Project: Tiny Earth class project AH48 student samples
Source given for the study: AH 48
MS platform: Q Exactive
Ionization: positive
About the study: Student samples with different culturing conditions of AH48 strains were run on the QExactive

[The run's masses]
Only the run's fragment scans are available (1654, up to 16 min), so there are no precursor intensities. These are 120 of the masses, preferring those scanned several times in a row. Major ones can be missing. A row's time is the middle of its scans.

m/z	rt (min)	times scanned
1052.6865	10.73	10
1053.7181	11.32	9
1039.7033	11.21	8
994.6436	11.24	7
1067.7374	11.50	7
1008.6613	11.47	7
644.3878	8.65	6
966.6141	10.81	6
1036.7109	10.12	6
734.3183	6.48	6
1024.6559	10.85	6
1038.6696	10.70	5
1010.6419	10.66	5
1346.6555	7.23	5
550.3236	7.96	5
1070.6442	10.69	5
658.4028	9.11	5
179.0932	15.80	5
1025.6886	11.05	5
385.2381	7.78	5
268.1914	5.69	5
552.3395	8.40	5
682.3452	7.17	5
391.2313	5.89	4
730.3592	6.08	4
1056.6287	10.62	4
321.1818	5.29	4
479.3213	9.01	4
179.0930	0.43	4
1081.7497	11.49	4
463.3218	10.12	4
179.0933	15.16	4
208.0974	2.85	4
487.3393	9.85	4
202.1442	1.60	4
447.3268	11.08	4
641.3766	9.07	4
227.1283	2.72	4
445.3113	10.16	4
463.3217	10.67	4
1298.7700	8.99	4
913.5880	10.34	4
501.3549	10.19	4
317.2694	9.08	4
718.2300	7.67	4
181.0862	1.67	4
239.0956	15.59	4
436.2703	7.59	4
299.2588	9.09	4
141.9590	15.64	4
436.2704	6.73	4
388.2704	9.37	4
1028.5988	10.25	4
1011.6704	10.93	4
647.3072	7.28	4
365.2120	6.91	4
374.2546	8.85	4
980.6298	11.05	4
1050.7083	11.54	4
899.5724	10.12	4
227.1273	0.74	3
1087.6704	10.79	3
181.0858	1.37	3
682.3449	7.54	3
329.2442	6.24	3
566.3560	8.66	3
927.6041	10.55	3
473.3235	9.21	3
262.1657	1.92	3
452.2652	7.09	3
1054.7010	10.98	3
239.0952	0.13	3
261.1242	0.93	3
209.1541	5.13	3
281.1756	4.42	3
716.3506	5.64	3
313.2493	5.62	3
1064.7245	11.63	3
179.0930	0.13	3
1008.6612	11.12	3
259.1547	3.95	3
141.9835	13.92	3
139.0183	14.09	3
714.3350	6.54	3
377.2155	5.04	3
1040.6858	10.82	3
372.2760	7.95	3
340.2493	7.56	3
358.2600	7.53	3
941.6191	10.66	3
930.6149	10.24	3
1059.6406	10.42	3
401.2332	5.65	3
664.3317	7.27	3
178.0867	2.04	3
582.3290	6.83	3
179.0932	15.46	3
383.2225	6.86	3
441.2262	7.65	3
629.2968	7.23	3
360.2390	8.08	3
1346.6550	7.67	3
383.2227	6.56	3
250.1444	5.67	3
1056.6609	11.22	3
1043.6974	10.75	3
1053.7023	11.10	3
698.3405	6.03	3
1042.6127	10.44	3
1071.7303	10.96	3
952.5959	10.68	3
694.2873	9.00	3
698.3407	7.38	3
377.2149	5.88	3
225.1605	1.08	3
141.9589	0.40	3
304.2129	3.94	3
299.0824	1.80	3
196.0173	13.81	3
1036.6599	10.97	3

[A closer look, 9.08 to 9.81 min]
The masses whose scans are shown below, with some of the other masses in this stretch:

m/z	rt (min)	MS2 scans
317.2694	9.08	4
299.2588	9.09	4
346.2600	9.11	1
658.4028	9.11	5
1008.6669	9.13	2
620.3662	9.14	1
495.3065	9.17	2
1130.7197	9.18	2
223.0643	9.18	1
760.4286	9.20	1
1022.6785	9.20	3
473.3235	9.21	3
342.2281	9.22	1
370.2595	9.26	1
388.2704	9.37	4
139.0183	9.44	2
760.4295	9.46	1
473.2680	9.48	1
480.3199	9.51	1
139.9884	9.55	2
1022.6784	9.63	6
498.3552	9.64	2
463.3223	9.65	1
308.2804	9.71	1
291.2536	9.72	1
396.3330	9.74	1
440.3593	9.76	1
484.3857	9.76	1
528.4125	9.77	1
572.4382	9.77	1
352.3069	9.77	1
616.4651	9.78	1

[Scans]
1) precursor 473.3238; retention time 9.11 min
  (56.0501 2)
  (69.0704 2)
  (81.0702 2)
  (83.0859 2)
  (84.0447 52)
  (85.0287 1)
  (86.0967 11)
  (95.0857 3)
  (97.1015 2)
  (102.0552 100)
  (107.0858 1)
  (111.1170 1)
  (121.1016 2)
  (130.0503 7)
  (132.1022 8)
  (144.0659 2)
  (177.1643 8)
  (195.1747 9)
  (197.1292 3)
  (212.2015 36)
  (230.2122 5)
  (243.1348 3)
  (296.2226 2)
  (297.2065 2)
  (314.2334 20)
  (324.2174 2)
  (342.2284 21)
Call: Assigned ions: 102.0552 C4H8NO2+, 84.0447 C4H6NO+. Likely formula C24H44N2O7 ([M+H]+, ion C24H45N2O7+). Class: Carboxylic acids and derivatives.
Candidates for C24H44N2O7 [M+H]+, with the chance of each:
  6% CCCCCCCCCCC(O)CC(=O)NC(CCC(=O)O)C(=O)NC(CC(C)C)C(=O)O (in silico)
  4% CCCCCCCCCCC(O)CC(=O)NC(CCC(=O)O)C(=O)NC(C(=O)O)C(C)CC (in silico)
  90% not listed

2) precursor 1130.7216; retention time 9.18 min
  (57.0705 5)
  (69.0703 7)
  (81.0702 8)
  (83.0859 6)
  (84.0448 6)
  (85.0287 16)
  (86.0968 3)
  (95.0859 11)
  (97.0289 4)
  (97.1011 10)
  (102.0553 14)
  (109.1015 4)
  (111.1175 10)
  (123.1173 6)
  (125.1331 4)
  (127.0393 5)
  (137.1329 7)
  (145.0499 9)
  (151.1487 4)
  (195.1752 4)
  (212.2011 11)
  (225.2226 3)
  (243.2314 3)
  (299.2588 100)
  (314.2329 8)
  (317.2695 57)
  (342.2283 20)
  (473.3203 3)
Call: By mass alone: 111.1175 C8H15+, 102.0553 C4H8NO2+, 97.1011 C7H13+, 95.0859 C7H11+, 85.0287 C4H5O2+. No confident formula. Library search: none.

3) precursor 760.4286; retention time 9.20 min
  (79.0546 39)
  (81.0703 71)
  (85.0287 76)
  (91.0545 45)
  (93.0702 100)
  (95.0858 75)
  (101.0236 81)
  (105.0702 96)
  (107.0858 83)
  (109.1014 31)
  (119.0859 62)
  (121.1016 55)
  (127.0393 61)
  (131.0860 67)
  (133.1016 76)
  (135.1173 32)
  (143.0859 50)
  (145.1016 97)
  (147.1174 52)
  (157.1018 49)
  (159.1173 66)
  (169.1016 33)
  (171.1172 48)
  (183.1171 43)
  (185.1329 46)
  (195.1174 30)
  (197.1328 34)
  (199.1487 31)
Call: By mass alone: 145.1016 C11H13+, 107.0858 C8H11+, 105.0702 C8H9+, 101.0236 C4H5O3+, 93.0702 C7H9+. No confident formula. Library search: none. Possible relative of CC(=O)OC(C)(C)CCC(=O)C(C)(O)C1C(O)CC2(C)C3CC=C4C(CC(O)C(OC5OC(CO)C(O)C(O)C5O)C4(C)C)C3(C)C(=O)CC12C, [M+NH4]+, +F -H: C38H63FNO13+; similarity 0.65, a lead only.

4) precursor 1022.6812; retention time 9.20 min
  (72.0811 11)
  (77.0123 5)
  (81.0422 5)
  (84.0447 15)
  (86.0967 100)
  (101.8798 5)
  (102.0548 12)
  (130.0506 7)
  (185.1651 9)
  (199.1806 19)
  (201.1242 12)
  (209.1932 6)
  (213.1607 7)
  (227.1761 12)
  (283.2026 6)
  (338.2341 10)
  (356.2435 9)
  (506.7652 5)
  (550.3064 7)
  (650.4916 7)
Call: Likely formula C52H91N7O13 ([M+H]+, ion C52H92N7O13+). Class: Peptidomimetics.

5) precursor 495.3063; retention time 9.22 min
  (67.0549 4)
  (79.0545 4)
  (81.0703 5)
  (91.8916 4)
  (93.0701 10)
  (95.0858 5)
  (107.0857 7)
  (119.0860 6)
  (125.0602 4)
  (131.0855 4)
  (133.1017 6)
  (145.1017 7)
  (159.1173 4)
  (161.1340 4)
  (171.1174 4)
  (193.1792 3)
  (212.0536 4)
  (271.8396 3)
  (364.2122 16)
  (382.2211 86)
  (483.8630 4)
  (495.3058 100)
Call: Elutes with scan 1, and the two masses fit one molecule, C24H44N2O7, as [M+H]+ there and [M+Na]+ here. The ion is then C24H44N2NaO7+.

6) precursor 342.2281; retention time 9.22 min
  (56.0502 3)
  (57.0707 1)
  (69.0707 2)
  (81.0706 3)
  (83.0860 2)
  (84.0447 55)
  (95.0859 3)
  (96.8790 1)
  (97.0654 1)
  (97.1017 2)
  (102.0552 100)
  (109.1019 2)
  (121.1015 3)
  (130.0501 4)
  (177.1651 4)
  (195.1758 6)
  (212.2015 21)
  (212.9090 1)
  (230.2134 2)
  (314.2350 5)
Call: Ion formula C18H32NO5+; adduct and structure open. Class: Carboxylic acids and derivatives.

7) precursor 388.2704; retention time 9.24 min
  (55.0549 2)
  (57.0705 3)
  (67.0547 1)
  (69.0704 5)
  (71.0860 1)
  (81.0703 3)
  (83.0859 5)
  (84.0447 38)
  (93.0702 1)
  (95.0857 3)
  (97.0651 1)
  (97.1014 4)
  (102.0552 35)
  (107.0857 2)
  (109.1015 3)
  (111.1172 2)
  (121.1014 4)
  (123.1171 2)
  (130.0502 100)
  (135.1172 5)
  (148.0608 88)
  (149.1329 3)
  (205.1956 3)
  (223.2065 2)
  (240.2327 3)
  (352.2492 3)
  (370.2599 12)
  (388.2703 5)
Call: Assigned ions: 148.0608 C5H10NO4+, 130.0502 C5H8NO3+, 84.0447 C4H6NO+. Likely formula C20H37NO6 ([M+H]+, ion C20H38NO6+). Class: Carboxylic acids and derivatives.

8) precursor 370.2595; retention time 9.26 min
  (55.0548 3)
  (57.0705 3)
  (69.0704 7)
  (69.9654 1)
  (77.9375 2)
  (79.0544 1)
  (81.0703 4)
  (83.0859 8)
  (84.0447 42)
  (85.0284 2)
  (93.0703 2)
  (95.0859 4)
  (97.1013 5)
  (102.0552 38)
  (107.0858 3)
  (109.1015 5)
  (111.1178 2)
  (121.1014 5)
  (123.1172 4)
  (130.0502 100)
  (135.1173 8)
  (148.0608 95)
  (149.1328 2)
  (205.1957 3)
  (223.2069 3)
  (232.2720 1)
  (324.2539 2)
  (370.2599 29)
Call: Fragments: 148.0608 C5H10NO4+, 130.0502 C5H8NO3+. Likely formula C20H35NO5 ([M+H]+, ion C20H36NO5+). Class: Carboxylic acids and derivatives.

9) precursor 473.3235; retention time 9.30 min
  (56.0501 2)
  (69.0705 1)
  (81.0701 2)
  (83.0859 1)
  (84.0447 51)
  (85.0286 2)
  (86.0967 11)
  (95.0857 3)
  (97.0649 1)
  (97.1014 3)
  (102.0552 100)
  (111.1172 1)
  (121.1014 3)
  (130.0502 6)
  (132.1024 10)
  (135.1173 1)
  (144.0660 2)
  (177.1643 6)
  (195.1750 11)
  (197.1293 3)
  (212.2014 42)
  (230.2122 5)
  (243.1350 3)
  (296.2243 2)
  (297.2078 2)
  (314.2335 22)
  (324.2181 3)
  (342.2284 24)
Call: Likely formula C24H44N2O7 ([M+H]+, ion C24H45N2O7+). Class: Carboxylic acids and derivatives.
Candidates for C24H44N2O7 [M+H]+, with the chance of each:
  6% CCCCCCCCCCC(O)CC(=O)NC(CCC(=O)O)C(=O)NC(CC(C)C)C(=O)O (in silico)
  4% CCCCCCCCCCC(O)CC(=O)NC(CCC(=O)O)C(=O)NC(C(=O)O)C(C)CC (in silico)
  90% not listed

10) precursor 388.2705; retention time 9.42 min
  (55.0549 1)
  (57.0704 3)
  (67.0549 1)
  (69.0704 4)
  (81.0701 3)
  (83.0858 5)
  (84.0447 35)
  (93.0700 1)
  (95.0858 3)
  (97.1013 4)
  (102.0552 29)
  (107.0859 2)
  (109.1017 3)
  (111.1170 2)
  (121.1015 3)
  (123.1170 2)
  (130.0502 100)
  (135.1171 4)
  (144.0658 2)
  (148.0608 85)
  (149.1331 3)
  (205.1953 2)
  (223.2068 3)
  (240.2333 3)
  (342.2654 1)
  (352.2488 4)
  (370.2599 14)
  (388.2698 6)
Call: Likely formula C20H37NO6 ([M+H]+, ion C20H38NO6+). Class: Carboxylic acids and derivatives.

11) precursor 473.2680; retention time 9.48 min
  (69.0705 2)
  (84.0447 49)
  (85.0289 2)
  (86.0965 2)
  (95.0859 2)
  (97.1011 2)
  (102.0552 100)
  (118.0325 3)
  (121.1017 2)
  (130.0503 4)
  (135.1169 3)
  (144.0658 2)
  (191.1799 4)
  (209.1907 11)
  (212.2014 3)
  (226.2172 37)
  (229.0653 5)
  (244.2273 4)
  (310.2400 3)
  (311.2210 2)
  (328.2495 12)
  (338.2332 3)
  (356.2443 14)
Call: By mass alone: 102.0552 C4H8NO2+, 84.0447 C4H6NO+. Often a marker: 84.0447 (glutamate or glutamine fragment); isomers are possible. Ranked ion formulas (unconfirmed): C23H41N2O6S+, score 0.14. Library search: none.

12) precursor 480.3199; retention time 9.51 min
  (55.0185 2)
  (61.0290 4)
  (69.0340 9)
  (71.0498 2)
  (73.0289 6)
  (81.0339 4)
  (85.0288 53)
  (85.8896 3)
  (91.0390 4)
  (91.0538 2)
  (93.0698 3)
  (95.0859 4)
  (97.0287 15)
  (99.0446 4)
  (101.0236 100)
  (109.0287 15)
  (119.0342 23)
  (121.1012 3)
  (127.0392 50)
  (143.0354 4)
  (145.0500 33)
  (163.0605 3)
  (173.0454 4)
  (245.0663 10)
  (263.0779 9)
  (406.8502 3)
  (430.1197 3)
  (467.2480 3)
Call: By mass alone: 145.0500 C6H9O4+, 127.0392 C6H7O3+, 101.0236 C4H5O3+, 97.0287 C5H5O2+, 85.0288 C4H5O2+. No confident formula. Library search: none.

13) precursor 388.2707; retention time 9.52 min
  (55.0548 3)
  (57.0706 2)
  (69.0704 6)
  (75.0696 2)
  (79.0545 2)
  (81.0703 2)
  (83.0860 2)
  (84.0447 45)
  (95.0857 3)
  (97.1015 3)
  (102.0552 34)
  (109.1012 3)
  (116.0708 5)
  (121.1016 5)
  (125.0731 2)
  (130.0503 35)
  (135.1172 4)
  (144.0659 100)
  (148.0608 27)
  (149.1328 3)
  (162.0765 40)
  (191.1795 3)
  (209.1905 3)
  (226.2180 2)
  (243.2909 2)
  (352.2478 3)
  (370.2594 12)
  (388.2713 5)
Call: Assigned ions: 162.0765 C6H12NO4+, 148.0608 C5H10NO4+, 144.0659 C6H10NO3+, 130.0503 C5H8NO3+, 102.0552 C4H8NO2+, 84.0447 C4H6NO+. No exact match. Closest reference: 3-hydroxytetradecanoyl glutamic acid, CCCCCCCCCCCC(O)CC(=O)NC(CCC(=O)O)C(=O)O ([M+H]+ 374.2537), shifted by +14.0157 (+CH2). Likely C20H37NO6, observed as [M+H]+. Probably one more CH2 (methylated form or homolog); the site is not known. The link is tentative.

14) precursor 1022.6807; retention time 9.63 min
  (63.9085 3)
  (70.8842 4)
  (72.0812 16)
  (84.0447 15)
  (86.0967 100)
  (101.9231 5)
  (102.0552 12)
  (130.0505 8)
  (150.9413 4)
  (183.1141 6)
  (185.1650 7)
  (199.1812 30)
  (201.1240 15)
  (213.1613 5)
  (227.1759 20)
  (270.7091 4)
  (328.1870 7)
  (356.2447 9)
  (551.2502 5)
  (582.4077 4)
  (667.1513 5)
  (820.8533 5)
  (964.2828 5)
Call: C52H91N7O13, [M+H]+: Surfactin B or an isomer (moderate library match). CC(C)CCCCCCCCC1CC(=O)NC(CCC(=O)O)C(=O)NC(CC(C)C)C(=O)NC(CC(C)C)C(=O)NC(C(C)C)C(=O)NC(CC(=O)O)C(=O)NC(CC(C)C)C(=O)NC(CC(C)C)C(=O)O1 Chain, branch and double-bond positions are not determined. Compound class: Organic acids and derivatives > Peptidomimetics.

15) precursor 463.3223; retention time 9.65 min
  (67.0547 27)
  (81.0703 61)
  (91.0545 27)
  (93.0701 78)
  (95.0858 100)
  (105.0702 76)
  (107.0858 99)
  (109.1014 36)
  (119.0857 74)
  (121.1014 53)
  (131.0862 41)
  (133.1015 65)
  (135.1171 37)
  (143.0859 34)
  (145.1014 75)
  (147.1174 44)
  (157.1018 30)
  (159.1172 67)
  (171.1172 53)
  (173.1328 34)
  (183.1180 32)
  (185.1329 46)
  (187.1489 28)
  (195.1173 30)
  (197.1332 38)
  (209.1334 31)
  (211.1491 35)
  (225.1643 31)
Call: Assigned ions: 145.1014 C11H13+, 119.0857 C9H11+, 107.0858 C8H11+, 105.0702 C8H9+, 95.0858 C7H11+, 93.0701 C7H9+. Ion formula probably C31H43O3+.

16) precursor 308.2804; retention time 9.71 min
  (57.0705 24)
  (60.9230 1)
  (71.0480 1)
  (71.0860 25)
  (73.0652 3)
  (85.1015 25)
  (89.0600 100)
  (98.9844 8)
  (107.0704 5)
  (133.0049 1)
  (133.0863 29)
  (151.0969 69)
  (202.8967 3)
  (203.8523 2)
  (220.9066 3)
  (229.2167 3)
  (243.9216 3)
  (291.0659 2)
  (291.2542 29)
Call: Fragment formulas: 291.2542 C16H35O4+, 151.0969 C6H15O4+, 107.0704 C4H11O3+, 85.1015 C6H13+, 71.0860 C5H11+, 57.0705 C4H9+. Likely formula C16H34O4 ([M+NH4]+, ion C16H38NO4+). Class: Organooxygen compounds.
Candidates for C16H34O4 [M+NH4]+, with the chance of each:
  49% 2-[2-(2-decoxyethoxy)ethoxy]ethanol, CCCCCCCCCCOCCOCCOCCO
  14% 2-[2-[2-(8-methylnonoxy)ethoxy]ethoxy]ethanol, CC(C)CCCCCCCOCCOCCOCCO
  6% 2-[2-[2-(3-methylnonoxy)ethoxy]ethoxy]ethanol, CCCCCCC(C)CCOCCOCCOCCO
  4% 2-[2-[2-(7-methylnonoxy)ethoxy]ethoxy]ethanol, CCC(C)CCCCCCOCCOCCOCCO
  27% not listed

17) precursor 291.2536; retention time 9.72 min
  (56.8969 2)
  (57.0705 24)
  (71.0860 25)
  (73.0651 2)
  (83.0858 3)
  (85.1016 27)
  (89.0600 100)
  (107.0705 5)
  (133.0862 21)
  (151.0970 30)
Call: Comes out with scan 16, and the two masses fit one molecule, C16H34O4, as [M+NH4]+ there and [M+H]+ here. That would make the ion C16H35O4+.

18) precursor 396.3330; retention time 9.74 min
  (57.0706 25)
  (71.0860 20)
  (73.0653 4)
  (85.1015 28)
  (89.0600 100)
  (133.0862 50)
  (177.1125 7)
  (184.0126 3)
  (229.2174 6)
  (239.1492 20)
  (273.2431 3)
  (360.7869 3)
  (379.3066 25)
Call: Precursor loses NH3 to 379.3066. Assigned ions: 379.3066 C20H43O6+, 133.0862 C6H13O3+, 89.0600 C4H9O2+, 85.1015 C6H13+. Tentatively 2-[2-[2-[2-(2-decoxyethoxy)ethoxy]ethoxy]ethoxy]ethanol, CCCCCCCCCCOCCOCCOCCOCCOCCO or a related isomer (C20H42O6, [M+NH4]+). Class: Organooxygen compounds.

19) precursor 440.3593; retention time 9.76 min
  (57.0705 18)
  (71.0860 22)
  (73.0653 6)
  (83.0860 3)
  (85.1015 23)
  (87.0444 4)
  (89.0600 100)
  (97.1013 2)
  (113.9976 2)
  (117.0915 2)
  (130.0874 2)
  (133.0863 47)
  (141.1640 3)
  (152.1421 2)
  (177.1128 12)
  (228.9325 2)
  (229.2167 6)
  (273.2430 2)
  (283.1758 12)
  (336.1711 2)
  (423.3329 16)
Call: Precursor loses NH3 to 423.3329. Assigned ions: 133.0863 C6H13O3+, 89.0600 C4H9O2+. Tentatively CCCCCCCCCCOCCOCCOCCOCCOCCOCCO or a related isomer (C22H46O7, [M+NH4]+). Class: Organooxygen compounds.

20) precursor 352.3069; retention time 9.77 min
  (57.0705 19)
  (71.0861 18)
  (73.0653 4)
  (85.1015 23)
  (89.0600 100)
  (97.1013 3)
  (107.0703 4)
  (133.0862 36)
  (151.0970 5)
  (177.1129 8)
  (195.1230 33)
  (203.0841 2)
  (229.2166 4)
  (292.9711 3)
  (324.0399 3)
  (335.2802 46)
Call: Likely formula C18H38O5 ([M+NH4]+, ion C18H42NO5+). Class: Organooxygen compounds.
Candidates for C18H38O5 [M+NH4]+, with the chance of each:
  37% 2-[2-[2-(2-decoxyethoxy)ethoxy]ethoxy]ethanol, CCCCCCCCCCOCCOCCOCCOCCO
  5% 2-[2-[2-[2-(8-methylnonoxy)ethoxy]ethoxy]ethoxy]ethanol, CC(C)CCCCCCCOCCOCCOCCOCCO
  58% not listed

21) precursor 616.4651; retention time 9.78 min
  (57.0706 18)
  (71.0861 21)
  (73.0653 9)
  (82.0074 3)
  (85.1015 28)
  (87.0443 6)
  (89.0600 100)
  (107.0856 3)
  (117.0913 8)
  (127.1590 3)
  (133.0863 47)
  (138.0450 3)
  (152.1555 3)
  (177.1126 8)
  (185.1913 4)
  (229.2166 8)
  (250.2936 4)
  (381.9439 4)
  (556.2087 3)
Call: Level 3: related to the [M+NH4]+ ion of Polidocanol, CCCCCCCCCCCCOCCOCCOCCOCCOCCOCCOCCOCCOCCO, with +O (+15.9949 Da). Formula C30H62O11, [M+NH4]+. Probably an extra oxygen (hydroxylated or oxidized form); the site is not known. The link is tentative.

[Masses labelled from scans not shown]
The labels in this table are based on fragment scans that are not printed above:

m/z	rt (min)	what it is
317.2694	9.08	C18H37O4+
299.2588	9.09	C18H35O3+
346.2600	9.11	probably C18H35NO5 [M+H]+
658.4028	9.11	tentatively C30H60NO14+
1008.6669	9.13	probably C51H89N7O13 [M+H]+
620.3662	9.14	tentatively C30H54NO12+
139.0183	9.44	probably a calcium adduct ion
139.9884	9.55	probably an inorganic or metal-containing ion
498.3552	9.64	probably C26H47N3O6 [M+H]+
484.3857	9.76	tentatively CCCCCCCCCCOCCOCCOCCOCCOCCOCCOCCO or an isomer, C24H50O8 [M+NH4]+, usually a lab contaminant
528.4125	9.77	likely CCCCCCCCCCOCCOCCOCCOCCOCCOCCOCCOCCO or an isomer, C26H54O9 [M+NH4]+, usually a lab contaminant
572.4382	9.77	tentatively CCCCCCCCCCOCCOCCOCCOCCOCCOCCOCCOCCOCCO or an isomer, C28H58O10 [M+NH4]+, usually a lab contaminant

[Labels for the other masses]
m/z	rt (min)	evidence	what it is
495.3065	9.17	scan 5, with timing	probably [M+Na]+ of the molecule that gives 473.3235 (C24H44N2O7)
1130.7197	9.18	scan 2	unlabelled
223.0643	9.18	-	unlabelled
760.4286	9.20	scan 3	unlabelled
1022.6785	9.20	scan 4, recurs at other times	probably C52H91N7O13 [M+H]+ (perhaps background, or a peak's tail)
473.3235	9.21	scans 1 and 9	probably C24H44N2O7 [M+H]+
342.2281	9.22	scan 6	C18H32NO5+
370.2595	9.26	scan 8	probably C20H35NO5 [M+H]+
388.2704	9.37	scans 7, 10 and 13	probably C20H37NO6 [M+H]+
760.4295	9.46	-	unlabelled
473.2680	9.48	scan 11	unlabelled
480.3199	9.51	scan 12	unlabelled
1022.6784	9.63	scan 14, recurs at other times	tentatively Surfactin B or an isomer, C52H91N7O13 [M+H]+ (perhaps background, or a peak's tail)
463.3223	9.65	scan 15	tentatively C31H43O3+
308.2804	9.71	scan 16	probably C16H34O4 [M+NH4]+, in a PEG-type series, so probably a contaminant
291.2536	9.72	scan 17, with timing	probably [M+H]+ of the molecule that gives 308.2804 (C16H34O4), in a PEG-type series, so probably a contaminant
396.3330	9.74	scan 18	tentatively 2-[2-[2-[2-(2-decoxyethoxy)ethoxy]ethoxy]ethoxy]ethanol or an isomer, C20H42O6 [M+NH4]+, usually a lab contaminant
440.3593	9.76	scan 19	tentatively CCCCCCCCCCOCCOCCOCCOCCOCCOCCO or an isomer, C22H46O7 [M+NH4]+, usually a lab contaminant
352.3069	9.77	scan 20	probably C18H38O5 [M+NH4]+, in a PEG-type series, so probably a contaminant
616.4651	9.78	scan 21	probably C30H62O11 [M+NH4]+, in a PEG-type series, so probably a contaminant

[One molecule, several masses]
- At 9.21 min, 2 masses probably come from one molecule, C24H44N2O7: 473.3235 [M+H]+ and 495.3065 [M+Na]+.
- At 9.71 min, 2 masses probably come from one molecule, C16H34O4, in a PEG-type series, so probably a contaminant: 308.2804 [M+NH4]+ and 291.2536 [M+H]+.